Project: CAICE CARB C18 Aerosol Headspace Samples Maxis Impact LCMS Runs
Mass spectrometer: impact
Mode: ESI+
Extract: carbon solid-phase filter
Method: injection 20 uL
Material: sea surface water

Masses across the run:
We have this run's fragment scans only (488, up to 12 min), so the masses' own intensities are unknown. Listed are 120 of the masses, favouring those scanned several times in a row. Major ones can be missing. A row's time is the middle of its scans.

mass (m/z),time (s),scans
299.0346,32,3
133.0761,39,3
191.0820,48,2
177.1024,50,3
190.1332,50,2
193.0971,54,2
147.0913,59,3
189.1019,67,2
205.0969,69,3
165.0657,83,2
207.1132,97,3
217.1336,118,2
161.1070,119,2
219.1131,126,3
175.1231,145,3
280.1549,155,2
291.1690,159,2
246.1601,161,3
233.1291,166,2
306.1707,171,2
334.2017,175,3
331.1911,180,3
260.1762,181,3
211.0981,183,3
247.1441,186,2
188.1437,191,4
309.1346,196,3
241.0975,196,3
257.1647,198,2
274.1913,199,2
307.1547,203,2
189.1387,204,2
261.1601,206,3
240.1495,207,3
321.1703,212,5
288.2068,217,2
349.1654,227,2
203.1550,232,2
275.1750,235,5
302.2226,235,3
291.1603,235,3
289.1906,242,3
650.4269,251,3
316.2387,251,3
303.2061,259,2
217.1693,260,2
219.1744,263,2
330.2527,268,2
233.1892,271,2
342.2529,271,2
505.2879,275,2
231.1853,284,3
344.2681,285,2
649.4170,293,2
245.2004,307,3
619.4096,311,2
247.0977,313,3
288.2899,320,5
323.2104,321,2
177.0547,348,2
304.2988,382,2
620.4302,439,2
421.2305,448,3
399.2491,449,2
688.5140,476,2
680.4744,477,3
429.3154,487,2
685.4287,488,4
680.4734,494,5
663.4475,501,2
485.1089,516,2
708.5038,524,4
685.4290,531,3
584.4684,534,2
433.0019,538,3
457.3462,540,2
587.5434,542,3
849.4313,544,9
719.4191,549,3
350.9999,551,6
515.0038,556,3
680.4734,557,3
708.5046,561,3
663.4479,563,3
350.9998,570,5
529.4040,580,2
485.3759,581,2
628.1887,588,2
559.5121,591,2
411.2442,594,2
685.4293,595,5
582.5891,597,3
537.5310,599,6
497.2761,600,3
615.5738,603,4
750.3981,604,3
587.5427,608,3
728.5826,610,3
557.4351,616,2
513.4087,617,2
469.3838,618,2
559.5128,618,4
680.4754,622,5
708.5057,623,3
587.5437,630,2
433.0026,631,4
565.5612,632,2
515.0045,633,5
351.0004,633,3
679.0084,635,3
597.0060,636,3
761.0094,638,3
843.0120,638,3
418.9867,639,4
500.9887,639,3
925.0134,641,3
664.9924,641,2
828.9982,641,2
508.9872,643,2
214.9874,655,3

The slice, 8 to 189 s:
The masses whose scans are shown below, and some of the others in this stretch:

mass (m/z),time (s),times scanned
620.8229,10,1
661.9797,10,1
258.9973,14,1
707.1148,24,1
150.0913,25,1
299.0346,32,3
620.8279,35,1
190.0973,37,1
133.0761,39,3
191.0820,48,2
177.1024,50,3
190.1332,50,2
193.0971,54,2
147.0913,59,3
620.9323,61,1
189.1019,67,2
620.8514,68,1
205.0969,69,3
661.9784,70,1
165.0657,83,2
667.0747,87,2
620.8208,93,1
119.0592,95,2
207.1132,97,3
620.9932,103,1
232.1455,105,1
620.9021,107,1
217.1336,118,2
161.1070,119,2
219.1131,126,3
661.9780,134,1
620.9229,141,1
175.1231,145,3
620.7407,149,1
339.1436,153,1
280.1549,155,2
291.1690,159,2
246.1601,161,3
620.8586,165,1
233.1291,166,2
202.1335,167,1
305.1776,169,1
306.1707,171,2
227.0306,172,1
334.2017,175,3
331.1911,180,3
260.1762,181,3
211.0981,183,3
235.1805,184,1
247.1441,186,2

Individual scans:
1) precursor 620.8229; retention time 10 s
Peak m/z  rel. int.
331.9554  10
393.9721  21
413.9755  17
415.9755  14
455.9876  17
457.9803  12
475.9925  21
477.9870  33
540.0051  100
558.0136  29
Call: Likely inorganic or metal-containing ion.

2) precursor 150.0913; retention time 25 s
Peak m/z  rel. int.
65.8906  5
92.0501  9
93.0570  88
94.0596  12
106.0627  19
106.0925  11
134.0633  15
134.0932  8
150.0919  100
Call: C9H12NO+; most likely C9H11NO as [M+H]+. No structure assigned. Likely class: Pyridines and derivatives.
Ranked candidates for C9H11NO [M+H]+: 2-[(2-methyloxiran-2-yl)methyl]pyridine, CC1(Cc2ccccn2)CO1, p=0.12 | 2-propylpyridine-4-carbaldehyde, CCCc1cc(C=O)ccn1, p=0.07 | 4`-Methylacetanilide, CC(=O)Nc1ccc(C)cc1, p=0.03 | other, p=0.78

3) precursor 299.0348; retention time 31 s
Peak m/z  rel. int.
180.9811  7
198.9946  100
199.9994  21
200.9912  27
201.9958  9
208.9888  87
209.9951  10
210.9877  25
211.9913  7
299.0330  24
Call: Unknown.

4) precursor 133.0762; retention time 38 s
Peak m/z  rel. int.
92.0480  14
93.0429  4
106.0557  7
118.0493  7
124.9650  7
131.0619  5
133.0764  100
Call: Composition C8H9N2+; not identified further.

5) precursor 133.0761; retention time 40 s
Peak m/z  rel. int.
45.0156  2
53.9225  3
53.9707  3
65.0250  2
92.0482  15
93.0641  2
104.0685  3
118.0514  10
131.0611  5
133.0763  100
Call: Best ion formula, uncertain: C8H9N2+.

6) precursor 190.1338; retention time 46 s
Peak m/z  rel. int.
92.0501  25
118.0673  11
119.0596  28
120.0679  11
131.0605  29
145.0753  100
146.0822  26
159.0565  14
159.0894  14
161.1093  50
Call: Neutral losses: C2H7N to 145.0753, C3H9N to 131.0605. Best ion formula, uncertain: C11H16N3+.

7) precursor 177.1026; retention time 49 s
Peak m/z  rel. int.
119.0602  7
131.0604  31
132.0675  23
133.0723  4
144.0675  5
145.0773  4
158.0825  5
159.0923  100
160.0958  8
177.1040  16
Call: Neutral losses: H2O to 159.0923, C2H6O to 131.0604. C10H13N2O+; most likely C10H12N2O as [M+H]+. No structure assigned. A better scan would help confirm this.
Ranked candidates for C10H12N2O [M+H]+: 3-(1H-benzimidazol-2-yl)propan-1-ol, OCCCc1nc2ccccc2[nH]1, p=0.28 | other, p=0.72

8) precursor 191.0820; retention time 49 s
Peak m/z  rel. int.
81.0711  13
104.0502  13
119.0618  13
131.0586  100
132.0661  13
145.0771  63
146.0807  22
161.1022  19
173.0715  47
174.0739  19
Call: Procodazole, O=C(O)CCc1nc2ccccc2[nH]1; C10H10N2O2, [M+H]+. No standard was run. Likely class: Benzimidazoles.
Ranked candidates for C10H10N2O2 [M+H]+: Procodazole, O=C(O)CCc1nc2ccccc2[nH]1, p=0.96 | other, p=0.04

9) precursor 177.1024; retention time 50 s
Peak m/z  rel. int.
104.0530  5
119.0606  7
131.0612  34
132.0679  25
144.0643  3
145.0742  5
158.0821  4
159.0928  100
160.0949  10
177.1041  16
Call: Neutral losses: H2O to 159.0928, C2H6O to 131.0612. C10H13N2O+; most likely C10H12N2O as [M+H]+. No structure assigned. A better scan would help confirm this.
Ranked candidates for C10H12N2O [M+H]+: 3-(1H-benzimidazol-2-yl)propan-1-ol, OCCCc1nc2ccccc2[nH]1, p=0.32 | other, p=0.68

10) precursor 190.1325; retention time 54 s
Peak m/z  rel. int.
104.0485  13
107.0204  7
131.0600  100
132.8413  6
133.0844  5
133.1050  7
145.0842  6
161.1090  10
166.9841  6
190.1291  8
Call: Neutral losses: C3H9N to 131.0600. C11H16N3+; most likely C11H15N3 as [M+H]+. No structure assigned.

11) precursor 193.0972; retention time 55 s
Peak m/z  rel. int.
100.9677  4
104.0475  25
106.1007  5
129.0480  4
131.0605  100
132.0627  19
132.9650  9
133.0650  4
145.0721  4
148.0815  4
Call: Best ion formula, uncertain: C10H13N2O2+. A better scan would help confirm this.

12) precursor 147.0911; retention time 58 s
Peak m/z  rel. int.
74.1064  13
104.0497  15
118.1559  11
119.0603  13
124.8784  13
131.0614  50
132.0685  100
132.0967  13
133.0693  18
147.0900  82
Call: Neutral losses: C2H4 to 119.0603. Formula candidates: C9H11N2+ 0.44.

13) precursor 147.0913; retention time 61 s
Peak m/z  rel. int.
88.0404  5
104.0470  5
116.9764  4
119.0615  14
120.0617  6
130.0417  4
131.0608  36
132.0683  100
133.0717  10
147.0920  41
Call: Neutral losses: C2H4 to 119.0615. Formula candidates: C9H11N2+ 0.91. If right, neutral C9H10N2, [M+H]+.

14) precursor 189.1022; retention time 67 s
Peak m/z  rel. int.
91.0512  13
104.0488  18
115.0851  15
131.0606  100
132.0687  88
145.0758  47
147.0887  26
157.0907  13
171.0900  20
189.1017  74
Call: [M+H]+ of C11H12N2O; best candidate, uncertain: 4-(1H-benzimidazol-2-yl)butan-2-one, CC(=O)CCc1nc2ccccc2[nH]1.
Ranked candidates for C11H12N2O [M+H]+: 4-(1H-benzimidazol-2-yl)butan-2-one, CC(=O)CCc1nc2ccccc2[nH]1, p=0.55 | 3-methyl-3,4-dihydro-1H-[1,4]oxazino[4,3-a]benzimidazole, CC1Cn2c(nc3ccccc32)CO1, p=0.03 | other, p=0.42

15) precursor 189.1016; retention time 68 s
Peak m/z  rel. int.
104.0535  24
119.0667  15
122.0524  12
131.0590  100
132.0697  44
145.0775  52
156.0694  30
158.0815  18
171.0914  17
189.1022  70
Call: C11H13N2O+; most likely C11H12N2O as [M+H]+. No structure assigned.

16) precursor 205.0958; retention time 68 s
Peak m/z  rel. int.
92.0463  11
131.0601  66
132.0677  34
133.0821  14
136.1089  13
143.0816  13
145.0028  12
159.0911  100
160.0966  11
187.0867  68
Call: Neutral losses: H2O to 187.0867, CH2O2 to 159.0911. C11H13N2O2+; most likely C11H12N2O2 as [M+H]+. No structure assigned. A better scan would help confirm this.
Ranked candidates for C11H12N2O2 [M+H]+: 4-(1H-benzimidazol-2-yl)butanoic acid, O=C(O)CCCc1nc2ccccc2[nH]1, p=0.18 | 4-(1H-pyrrolo[3,2-c]pyridin-4-yl)butanoic acid, O=C(O)CCCc1nccc2[nH]ccc12, p=0.03 | other, p=0.79

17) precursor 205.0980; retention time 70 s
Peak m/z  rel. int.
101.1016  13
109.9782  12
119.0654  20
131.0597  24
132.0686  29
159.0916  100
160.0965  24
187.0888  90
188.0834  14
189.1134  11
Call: Neutral losses: H2O to 187.0888. Best ion formula, uncertain: C11H13N2O2+. A better scan would help confirm this.
Ranked candidates for C11H12N2O2 [M+H]+: 4-(1H-benzimidazol-2-yl)butanoic acid, O=C(O)CCCc1nc2ccccc2[nH]1, p=0.18 | 4-(1H-pyrrolo[3,2-c]pyridin-4-yl)butanoic acid, O=C(O)CCCc1nccc2[nH]ccc12, p=0.03 | other, p=0.79

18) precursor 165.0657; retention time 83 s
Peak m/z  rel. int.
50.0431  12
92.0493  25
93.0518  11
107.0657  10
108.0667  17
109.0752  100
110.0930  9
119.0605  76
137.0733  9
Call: C8H9N2O2+; most likely C8H8N2O2 as [M+H]+. No structure assigned.
Ranked candidates for C8H8N2O2 [M+H]+: N-(2-formamidophenyl)formamide, O=CNc1ccccc1NC=O, p=0.30 | Nc1ccccc1NC(=O)C=O (in silico), p=0.07 | 3-hydroxy-3,4-dihydro-1H-quinoxalin-2-one, O=C1Nc2ccccc2NC1O, p=0.03 | other, p=0.60

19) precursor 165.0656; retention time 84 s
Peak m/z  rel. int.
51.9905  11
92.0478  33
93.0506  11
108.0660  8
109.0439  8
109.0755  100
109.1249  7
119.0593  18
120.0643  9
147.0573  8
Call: Formula candidates: C8H9N2O2+ 0.93. If right, neutral C8H8N2O2, [M+H]+.

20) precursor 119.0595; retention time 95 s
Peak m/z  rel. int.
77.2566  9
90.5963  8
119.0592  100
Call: Composition C7H7N2+; not identified further. A better scan would help confirm this.

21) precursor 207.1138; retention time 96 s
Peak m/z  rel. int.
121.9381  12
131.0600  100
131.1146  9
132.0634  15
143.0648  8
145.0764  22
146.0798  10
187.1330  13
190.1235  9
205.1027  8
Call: C11H15N2O2+; most likely C11H14N2O2 as [M+H]+. No structure assigned. A better scan would help confirm this.

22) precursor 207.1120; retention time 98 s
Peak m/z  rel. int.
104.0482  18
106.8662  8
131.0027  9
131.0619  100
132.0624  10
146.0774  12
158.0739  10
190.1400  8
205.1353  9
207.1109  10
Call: Best ion formula, uncertain: C11H15N2O2+.

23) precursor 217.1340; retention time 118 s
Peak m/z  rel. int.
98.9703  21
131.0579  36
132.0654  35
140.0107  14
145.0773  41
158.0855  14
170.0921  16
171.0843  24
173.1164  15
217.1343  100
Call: Best ion formula, uncertain: C13H17N2O+. A better scan would help confirm this. Some main peaks are unassigned, so the spectrum may be mixed.

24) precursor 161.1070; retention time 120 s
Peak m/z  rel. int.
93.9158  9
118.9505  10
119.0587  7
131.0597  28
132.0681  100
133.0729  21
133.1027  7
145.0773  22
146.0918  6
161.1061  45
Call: [M+H]+ of C10H12N2, probably 2-propyl-1H-benzimidazole, CCCc1nc2ccccc2[nH]1. A better scan would help confirm this.
Ranked candidates for C10H12N2 [M+H]+: 2-propyl-1H-benzimidazole, CCCc1nc2ccccc2[nH]1, p=0.77 | other, p=0.23

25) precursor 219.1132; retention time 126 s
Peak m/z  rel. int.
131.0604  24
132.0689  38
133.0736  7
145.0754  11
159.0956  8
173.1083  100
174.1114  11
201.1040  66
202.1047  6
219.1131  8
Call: Neutral losses: H2O to 201.1040, CH2O2 to 173.1083. [M+H]+ of C12H14N2O2; best candidate, uncertain: 5-(1H-benzimidazol-2-yl)pentanoic acid, O=C(O)CCCCc1nc2ccccc2[nH]1.
Ranked candidates for C12H14N2O2 [M+H]+: 5-(1H-benzimidazol-2-yl)pentanoic acid, O=C(O)CCCCc1nc2ccccc2[nH]1, p=0.54 | 5-pyrazolo[1,5-a]pyridin-2-ylpentanoic acid, O=C(O)CCCCc1cc2ccccn2n1, p=0.03 | other, p=0.43

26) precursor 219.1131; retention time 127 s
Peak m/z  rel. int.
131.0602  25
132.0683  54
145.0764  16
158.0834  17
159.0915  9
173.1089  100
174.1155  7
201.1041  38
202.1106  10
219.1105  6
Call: Neutral losses: H2O to 201.1041, CH2O2 to 173.1089. [M+H]+ of C12H14N2O2; best candidate, uncertain: 5-(1H-benzimidazol-2-yl)pentanoic acid, O=C(O)CCCCc1nc2ccccc2[nH]1. Likely class: Benzimidazoles.
Ranked candidates for C12H14N2O2 [M+H]+: 5-(1H-benzimidazol-2-yl)pentanoic acid, O=C(O)CCCCc1nc2ccccc2[nH]1, p=0.53 | 5-pyrazolo[1,5-a]pyridin-2-ylpentanoic acid, O=C(O)CCCCc1cc2ccccn2n1, p=0.03 | other, p=0.44

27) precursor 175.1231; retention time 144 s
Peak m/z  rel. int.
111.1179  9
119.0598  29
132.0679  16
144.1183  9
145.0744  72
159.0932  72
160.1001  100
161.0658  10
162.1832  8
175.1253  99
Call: Fragments with one fitting formula: 111.1179 C8H15+. Formula candidates: C11H15N2+ 0.64. If right, neutral C11H14N2, [M+H]+.

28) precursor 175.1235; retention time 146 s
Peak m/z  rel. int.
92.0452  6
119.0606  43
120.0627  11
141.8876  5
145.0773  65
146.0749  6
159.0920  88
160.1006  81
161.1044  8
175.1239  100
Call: Neutral losses: C4H8 to 119.0606. C11H15N2+; most likely C11H14N2 as [M+H]+. No structure assigned.
Ranked candidates for C11H14N2 [M+H]+: 2-tert-butyl-1H-benzimidazole, CC(C)(C)c1nc2ccccc2[nH]1, p=0.20 | other, p=0.80

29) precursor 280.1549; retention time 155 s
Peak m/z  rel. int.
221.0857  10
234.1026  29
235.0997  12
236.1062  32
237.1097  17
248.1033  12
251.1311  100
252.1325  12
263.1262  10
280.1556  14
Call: Neutral losses: C2H7N to 235.0997. Best ion formula, uncertain: C16H18N5+.

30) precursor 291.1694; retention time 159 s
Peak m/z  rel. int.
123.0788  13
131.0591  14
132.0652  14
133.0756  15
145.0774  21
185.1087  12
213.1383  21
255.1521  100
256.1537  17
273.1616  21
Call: C16H23N2O3+; most likely C16H22N2O3 as [M+H]+. No structure assigned.

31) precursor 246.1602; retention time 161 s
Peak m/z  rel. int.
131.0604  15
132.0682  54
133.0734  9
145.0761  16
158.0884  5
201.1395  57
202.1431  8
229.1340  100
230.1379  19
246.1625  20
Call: Neutral losses: NH3 to 229.1340, CH3NO to 201.1395. Best ion formula, uncertain: C14H20N3O+.

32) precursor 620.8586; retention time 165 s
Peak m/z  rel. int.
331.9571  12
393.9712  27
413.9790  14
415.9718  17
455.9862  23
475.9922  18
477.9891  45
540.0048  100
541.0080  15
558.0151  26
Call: Likely inorganic or metal-containing ion.

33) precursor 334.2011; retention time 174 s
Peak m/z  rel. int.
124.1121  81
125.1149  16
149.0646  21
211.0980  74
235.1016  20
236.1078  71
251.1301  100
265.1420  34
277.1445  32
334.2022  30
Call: Formula candidates: C19H28NO4+ 0.54.

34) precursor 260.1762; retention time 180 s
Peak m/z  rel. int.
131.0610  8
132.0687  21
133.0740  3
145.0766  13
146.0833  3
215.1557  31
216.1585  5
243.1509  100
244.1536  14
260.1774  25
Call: C15H22N3O+; most likely C15H21N3O as [M+H]+. No structure assigned.
Ranked candidates for C15H21N3O [M+H]+: NC(=O)CCCCCCCc1nc2ccccc2[nH]1 (in silico), p=0.18 | other, p=0.82

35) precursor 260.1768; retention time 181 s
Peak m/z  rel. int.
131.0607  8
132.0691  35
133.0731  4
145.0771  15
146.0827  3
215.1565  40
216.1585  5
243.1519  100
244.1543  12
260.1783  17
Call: C15H22N3O+; most likely C15H21N3O as [M+H]+. No structure assigned.
Ranked candidates for C15H21N3O [M+H]+: NC(=O)CCCCCCCc1nc2ccccc2[nH]1 (in silico), p=0.18 | other, p=0.82

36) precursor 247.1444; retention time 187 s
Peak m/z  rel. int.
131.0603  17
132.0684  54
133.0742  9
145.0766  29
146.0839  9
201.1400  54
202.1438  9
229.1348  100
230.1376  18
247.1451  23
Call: Composition C14H19N2O2+; not identified further. Likely class: Benzimidazoles.

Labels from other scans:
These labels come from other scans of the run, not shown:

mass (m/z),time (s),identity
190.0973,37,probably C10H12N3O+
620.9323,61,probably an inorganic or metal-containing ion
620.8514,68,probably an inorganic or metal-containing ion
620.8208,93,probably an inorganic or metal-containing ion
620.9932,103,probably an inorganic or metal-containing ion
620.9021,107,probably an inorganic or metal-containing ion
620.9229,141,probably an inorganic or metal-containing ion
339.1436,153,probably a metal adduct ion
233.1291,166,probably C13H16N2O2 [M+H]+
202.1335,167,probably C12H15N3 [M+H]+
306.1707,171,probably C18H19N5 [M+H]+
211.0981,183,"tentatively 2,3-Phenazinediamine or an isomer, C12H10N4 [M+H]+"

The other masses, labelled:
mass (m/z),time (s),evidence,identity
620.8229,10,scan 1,probably an inorganic or metal-containing ion
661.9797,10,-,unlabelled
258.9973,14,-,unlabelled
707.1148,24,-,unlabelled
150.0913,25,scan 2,probably C9H11NO [M+H]+
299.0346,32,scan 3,unlabelled
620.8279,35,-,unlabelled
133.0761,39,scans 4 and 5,probably C8H9N2+
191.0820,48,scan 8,"Procodazole, C10H10N2O2 [M+H]+"
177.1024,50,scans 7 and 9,probably C10H12N2O [M+H]+
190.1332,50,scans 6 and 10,probably C11H15N3 [M+H]+
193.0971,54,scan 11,tentatively C10H13N2O2+
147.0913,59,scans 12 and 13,unlabelled
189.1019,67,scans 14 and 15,"tentatively 4-(1H-benzimidazol-2-yl)butan-2-one, C11H12N2O [M+H]+"
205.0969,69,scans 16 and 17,probably C11H12N2O2 [M+H]+
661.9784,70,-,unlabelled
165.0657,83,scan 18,probably C8H8N2O2 [M+H]+
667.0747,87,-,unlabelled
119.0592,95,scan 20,probably C7H7N2+
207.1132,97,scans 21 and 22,probably C11H14N2O2 [M+H]+
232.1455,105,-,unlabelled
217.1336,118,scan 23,tentatively C13H17N2O+ (the spectrum may be mixed)
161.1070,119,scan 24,"likely 2-propyl-1H-benzimidazole, C10H12N2 [M+H]+"
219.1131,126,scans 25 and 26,"tentatively 5-(1H-benzimidazol-2-yl)pentanoic acid, C12H14N2O2 [M+H]+"
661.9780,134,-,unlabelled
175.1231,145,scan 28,probably C11H14N2 [M+H]+
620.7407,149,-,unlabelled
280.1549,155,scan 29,tentatively C16H18N5+
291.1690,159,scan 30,probably C16H22N2O3 [M+H]+
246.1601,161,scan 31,tentatively C14H20N3O+
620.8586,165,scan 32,probably an inorganic or metal-containing ion
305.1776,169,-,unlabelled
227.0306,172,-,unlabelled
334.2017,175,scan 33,unlabelled
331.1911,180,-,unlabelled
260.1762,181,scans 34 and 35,probably C15H21N3O [M+H]+
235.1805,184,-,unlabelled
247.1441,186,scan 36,C14H19N2O2+